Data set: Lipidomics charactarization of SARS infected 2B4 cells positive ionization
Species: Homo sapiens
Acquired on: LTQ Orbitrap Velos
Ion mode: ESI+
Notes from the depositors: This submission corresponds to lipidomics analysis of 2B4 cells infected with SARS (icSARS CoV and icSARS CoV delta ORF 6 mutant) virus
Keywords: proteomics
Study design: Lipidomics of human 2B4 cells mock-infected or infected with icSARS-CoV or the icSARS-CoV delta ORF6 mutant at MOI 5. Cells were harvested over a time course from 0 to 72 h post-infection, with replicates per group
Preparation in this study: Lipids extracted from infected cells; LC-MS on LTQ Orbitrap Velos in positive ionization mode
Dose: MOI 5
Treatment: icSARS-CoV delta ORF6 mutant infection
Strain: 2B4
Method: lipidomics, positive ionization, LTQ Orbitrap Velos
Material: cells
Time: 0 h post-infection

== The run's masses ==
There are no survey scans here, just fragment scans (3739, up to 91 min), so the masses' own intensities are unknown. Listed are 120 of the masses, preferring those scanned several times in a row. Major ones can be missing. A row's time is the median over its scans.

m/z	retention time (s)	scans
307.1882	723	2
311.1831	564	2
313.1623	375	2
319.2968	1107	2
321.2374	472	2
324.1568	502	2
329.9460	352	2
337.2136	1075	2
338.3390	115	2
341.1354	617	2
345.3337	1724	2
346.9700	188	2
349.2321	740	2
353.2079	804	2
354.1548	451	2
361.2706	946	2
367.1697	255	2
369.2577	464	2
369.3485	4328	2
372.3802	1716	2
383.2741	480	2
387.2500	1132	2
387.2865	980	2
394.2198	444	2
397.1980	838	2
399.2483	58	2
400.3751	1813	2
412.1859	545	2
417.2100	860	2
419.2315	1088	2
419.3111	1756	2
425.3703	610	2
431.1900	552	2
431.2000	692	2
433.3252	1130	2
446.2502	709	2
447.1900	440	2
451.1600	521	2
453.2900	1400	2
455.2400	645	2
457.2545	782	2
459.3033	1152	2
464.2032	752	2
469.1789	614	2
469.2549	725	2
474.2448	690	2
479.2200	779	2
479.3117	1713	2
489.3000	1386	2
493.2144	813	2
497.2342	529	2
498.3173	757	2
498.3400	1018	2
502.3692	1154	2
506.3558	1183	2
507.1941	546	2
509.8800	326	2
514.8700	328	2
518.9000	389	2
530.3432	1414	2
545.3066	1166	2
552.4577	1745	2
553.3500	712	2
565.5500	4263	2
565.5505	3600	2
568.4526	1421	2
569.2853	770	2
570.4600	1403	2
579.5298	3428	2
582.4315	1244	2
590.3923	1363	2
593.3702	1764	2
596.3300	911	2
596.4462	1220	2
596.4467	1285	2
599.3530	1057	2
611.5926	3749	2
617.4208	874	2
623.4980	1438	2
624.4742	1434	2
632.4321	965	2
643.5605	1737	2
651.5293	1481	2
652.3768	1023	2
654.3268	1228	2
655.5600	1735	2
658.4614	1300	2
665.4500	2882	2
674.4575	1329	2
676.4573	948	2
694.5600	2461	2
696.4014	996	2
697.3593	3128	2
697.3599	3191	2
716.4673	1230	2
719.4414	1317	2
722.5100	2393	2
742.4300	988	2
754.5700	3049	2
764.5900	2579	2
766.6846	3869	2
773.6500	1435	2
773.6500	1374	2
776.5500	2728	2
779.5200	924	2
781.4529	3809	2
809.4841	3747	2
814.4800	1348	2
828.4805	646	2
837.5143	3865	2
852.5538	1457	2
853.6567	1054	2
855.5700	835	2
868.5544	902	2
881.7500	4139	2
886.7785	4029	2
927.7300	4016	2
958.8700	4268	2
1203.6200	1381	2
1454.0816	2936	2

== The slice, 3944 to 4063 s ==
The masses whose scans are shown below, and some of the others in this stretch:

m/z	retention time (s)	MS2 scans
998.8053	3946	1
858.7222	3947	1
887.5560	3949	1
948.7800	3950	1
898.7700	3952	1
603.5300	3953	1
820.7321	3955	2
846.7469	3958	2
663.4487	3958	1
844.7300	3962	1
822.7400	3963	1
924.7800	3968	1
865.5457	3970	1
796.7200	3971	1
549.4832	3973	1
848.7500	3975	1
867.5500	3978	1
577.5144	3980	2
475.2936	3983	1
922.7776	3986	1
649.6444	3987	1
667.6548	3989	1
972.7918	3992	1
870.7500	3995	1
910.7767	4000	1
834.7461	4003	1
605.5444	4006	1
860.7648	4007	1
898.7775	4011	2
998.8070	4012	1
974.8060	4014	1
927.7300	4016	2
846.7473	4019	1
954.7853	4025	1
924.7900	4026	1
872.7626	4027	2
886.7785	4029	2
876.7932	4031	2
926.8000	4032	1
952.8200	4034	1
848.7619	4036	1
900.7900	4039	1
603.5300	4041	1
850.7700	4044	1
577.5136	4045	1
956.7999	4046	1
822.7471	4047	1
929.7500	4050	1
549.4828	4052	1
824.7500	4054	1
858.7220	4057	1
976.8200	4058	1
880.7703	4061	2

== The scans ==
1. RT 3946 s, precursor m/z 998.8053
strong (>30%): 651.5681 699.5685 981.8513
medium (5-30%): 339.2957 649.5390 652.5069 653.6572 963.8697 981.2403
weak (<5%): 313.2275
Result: Best ion formula, uncertain: C65H108NO6+. This scan alone may not settle the call.

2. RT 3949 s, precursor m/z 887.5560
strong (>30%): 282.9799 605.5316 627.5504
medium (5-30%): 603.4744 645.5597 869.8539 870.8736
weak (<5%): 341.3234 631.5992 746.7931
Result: Ion C45H85NaO13P+, likely [M+Na]+ of C45H85O13P; structure open. Likely class: Glycerophospholipids. This scan alone may not settle the call.

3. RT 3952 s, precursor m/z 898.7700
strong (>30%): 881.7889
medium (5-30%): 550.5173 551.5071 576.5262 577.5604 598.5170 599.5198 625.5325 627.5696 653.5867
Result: Best ion formula, uncertain: C57H102NO6+. The selected precursor is its M+2 isotope peak.

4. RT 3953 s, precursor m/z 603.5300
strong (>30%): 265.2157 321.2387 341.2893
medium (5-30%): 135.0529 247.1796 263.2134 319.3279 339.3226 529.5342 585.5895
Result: Best ion formula, uncertain: C39H71O4+.

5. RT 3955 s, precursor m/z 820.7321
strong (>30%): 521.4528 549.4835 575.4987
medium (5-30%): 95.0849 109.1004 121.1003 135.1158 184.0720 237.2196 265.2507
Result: Lipid: TG 48:2 (C51H94O6, [M+NH4]+).

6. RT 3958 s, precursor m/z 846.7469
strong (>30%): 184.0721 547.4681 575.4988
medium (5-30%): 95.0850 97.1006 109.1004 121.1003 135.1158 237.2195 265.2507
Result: Lipid: TG 50:3 (C53H96O6, [M+NH4]+). Sum composition; the individual chains are not resolved.

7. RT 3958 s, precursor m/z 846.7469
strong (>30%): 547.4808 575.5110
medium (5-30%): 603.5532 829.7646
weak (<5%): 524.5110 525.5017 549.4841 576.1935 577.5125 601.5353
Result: Best ion formula, uncertain: C53H100NO6+.

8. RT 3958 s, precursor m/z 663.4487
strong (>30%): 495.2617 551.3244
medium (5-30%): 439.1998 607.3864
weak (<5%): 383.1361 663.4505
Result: Tris(2,4-di-tert-butylphenyl)phosphate, C42H63O4P, [M+H]+, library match (level 2). SMILES CC(C)(C)c1ccc(OP(=O)(Oc2ccc(C(C)(C)C)cc2C(C)(C)C)Oc2ccc(C(C)(C)C)cc2C(C)(C)C)c(C(C)(C)C)c1. Class: Organic phosphoric acids and derivatives.

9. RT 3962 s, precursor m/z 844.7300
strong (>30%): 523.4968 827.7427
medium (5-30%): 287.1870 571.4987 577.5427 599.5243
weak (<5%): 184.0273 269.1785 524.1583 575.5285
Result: Best ion formula, uncertain: C53H98NO6+. This scan alone may not settle the call.

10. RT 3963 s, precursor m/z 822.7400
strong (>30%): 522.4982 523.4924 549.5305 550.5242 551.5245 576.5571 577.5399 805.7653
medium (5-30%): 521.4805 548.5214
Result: Best ion formula, uncertain: C51H98NO6+. The selected precursor is its M+2 isotope peak.

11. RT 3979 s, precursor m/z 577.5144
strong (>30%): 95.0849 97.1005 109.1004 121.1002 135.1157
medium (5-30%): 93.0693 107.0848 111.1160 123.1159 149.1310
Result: Ion formula C37H69O4+; adduct and structure open. Likely class: Glycerolipids.

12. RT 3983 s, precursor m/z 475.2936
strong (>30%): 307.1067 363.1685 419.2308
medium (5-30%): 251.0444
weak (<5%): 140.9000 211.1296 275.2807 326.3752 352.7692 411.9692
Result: Ion C28H44O4P+, likely [M+H]+ of C28H43O4P; structure open. Likely class: Organic phosphoric acids and derivatives.
Chance of each structure for C28H43O4P [M+H]+:
bis(2,4-ditert-butylphenyl) hydrogen phosphate, CC(C)(C)c1ccc(OP(=O)(O)Oc2ccc(C(C)(C)C)cc2C(C)(C)C)c(C(C)(C)C)c1, p=0.36
not listed, p=0.64

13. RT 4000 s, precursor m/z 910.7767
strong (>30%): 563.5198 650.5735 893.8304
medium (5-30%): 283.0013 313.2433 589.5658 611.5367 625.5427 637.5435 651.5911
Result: Best ion formula, uncertain: C58H104NO6+.

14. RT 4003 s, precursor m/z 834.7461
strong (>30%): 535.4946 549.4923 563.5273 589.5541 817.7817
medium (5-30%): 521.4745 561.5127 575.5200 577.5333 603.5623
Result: Best ion formula, uncertain: C52H100NO6+.

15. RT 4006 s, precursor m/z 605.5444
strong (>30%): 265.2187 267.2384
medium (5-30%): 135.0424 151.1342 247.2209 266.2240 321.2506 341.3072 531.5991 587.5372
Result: Ion formula C39H73O4+; adduct and structure open. This scan alone may not settle the call.

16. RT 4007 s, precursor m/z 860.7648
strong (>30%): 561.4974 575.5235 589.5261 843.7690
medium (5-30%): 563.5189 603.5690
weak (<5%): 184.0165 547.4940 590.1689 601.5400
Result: Best ion formula, uncertain: C54H102NO6+. This scan alone may not settle the call.

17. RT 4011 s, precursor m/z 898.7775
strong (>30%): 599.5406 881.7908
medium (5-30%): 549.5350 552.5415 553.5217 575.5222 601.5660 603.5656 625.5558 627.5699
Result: Best ion formula, uncertain: C57H104NO6+.

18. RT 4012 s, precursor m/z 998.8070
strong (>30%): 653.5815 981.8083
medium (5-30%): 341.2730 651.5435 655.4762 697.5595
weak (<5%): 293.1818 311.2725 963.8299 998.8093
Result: Ion formula C65H108NO6+; adduct and structure open. Likely class: Glycerolipids. This scan alone may not settle the call.

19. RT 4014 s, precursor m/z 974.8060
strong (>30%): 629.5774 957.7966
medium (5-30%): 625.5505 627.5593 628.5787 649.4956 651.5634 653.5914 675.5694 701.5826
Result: Best ion formula, uncertain: C63H108NO6+. This scan alone may not settle the call.

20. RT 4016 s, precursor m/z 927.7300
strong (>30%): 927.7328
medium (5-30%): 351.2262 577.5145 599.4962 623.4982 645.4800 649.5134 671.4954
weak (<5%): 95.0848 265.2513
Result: Best ion formula, uncertain: C59H100NaO6+.

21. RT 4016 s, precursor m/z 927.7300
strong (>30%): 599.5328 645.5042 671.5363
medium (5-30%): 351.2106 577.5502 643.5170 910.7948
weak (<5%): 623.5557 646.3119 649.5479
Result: Best ion formula, uncertain: C59H100NaO6+.

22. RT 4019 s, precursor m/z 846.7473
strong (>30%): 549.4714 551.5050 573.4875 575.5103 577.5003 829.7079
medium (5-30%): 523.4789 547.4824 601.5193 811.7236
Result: Ion formula C53H100NO6+; adduct and structure open.

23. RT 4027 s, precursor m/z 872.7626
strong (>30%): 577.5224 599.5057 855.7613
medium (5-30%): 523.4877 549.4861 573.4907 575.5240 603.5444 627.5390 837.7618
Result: Ion formula C55H102NO6+; adduct and structure open.

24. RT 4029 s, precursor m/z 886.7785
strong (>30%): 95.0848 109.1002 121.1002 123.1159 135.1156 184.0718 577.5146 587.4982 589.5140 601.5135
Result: [M+NH4]+ of TG 53:4, C56H100O6 (rule-based lipid annotation). Sum composition; the individual chains are not resolved.

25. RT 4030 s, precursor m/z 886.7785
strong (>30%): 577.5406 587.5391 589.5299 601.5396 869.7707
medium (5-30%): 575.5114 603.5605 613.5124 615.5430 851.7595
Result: Best ion formula, uncertain: C56H104NO6+.

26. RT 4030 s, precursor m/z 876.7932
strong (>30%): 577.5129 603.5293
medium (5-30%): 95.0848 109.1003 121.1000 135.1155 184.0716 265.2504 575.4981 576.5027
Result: [M+NH4]+ of TG 52:2, C55H102O6 (rule-based lipid annotation).

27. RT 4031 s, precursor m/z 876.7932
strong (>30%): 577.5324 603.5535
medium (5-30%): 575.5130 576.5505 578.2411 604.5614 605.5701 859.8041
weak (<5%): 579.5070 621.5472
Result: Ion formula C55H106NO6+; adduct and structure open. This scan alone may not settle the call.

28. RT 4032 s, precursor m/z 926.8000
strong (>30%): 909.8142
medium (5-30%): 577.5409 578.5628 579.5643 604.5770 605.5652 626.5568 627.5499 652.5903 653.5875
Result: Best ion formula, uncertain: C59H106NO6+. The selected precursor is its M+2 isotope peak.

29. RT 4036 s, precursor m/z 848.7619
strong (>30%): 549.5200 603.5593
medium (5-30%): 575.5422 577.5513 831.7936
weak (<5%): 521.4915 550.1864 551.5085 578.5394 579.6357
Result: Ion C53H102NO6+, likely [M+NH4]+ of C53H98O6; structure open. Likely class: Glycerolipids. This scan alone may not settle the call.

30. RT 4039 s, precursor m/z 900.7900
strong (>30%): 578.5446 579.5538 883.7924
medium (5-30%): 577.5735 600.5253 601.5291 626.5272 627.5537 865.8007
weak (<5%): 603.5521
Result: Best ion formula, uncertain: C57H106NO6+. This scan alone may not settle the call.

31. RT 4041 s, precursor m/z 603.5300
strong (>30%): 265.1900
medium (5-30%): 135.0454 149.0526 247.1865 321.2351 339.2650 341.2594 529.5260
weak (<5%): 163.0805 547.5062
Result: Best ion formula, uncertain: C39H71O4+. This scan alone may not settle the call. Some main peaks are unassigned, so the spectrum may be mixed.

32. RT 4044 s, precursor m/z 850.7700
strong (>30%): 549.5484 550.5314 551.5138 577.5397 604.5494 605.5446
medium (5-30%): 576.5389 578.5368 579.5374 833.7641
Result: Ion formula C53H102NO6+; adduct and structure open. The selected precursor is its M+2 isotope peak.

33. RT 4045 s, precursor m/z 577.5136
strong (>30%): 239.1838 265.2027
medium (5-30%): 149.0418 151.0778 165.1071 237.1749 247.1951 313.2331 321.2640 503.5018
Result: Ion formula C37H69O4+; adduct and structure open. This scan alone may not settle the call.

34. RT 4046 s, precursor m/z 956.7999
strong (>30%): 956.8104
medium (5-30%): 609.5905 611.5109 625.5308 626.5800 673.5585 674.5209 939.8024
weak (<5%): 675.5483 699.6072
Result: Best ion formula, uncertain: C63H106NO5+. This scan alone may not settle the call.

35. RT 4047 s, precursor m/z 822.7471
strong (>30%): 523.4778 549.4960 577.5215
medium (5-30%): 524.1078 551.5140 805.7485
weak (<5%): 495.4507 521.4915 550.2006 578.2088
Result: Ion formula C51H100NO6+; adduct and structure open.

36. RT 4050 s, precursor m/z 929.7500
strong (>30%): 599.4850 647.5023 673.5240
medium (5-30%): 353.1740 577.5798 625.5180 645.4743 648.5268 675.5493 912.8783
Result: Ion formula C59H102NaO6+; adduct and structure open. This scan alone may not settle the call.

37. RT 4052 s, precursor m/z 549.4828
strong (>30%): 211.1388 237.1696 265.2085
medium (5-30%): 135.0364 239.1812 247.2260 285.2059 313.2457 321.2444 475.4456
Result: Best ion formula, uncertain: C35H65O4+. This scan alone may not settle the call.

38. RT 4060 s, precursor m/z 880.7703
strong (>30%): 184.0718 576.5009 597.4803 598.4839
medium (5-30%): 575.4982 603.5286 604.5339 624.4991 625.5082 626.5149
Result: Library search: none. Formula: undetermined.

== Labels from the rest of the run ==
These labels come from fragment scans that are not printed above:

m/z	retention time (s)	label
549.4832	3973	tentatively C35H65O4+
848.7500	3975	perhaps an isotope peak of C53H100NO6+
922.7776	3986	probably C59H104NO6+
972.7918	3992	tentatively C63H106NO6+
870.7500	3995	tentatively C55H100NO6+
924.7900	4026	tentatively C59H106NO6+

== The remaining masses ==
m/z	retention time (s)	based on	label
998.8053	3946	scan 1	tentatively C65H108NO6+
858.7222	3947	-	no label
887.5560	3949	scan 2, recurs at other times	probably C45H85O13P [M+Na]+ (perhaps background, or a peak's tail)
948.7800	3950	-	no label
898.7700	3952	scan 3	perhaps an isotope peak of C57H102NO6+
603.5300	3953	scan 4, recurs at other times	tentatively C39H71O4+ (perhaps background, or a peak's tail)
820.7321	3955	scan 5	TG 48:2, C51H94O6 [M+NH4]+
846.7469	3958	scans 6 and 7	TG 50:3, C53H96O6 [M+NH4]+
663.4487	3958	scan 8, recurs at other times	putatively Tris(2,4-di-tert-butylphenyl)phosphate, C42H63O4P [M+H]+, usually a lab contaminant (perhaps background, or a peak's tail)
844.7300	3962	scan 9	tentatively C53H98NO6+
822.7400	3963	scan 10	perhaps an isotope peak of C51H98NO6+
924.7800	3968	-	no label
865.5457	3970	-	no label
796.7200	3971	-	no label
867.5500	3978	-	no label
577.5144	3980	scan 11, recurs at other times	C37H69O4+ (perhaps background, or a peak's tail)
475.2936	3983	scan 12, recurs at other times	probably C28H43O4P [M+H]+ (perhaps background, or a peak's tail)
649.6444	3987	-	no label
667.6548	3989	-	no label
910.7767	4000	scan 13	tentatively C58H104NO6+
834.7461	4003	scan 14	tentatively C52H100NO6+
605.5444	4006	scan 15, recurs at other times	probably C39H73O4+ (perhaps background, or a peak's tail)
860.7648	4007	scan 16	tentatively C54H102NO6+
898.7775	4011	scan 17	tentatively C57H104NO6+
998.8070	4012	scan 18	probably C65H108NO6+
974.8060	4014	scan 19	tentatively C63H108NO6+
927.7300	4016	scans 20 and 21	tentatively C59H100NaO6+
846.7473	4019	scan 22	probably C53H100NO6+
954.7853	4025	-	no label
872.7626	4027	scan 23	C55H102NO6+
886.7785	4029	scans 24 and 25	TG 53:4, C56H100O6 [M+NH4]+
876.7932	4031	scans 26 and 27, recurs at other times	TG 52:2, C55H102O6 [M+NH4]+ (perhaps background, or a peak's tail)
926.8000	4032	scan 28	perhaps an isotope peak of C59H106NO6+
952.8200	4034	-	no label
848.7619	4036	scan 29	probably C53H98O6 [M+NH4]+
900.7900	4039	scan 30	tentatively C57H106NO6+
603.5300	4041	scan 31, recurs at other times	tentatively C39H71O4+ (the spectrum may be mixed) (perhaps background, or a peak's tail)
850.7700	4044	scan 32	perhaps an isotope peak of C53H102NO6+
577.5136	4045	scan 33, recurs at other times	probably C37H69O4+ (perhaps background, or a peak's tail)
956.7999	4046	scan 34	tentatively C63H106NO5+
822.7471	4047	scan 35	probably C51H100NO6+
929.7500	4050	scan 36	probably C59H102NaO6+
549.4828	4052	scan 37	tentatively C35H65O4+
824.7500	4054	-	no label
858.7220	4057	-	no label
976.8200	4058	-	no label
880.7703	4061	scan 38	no label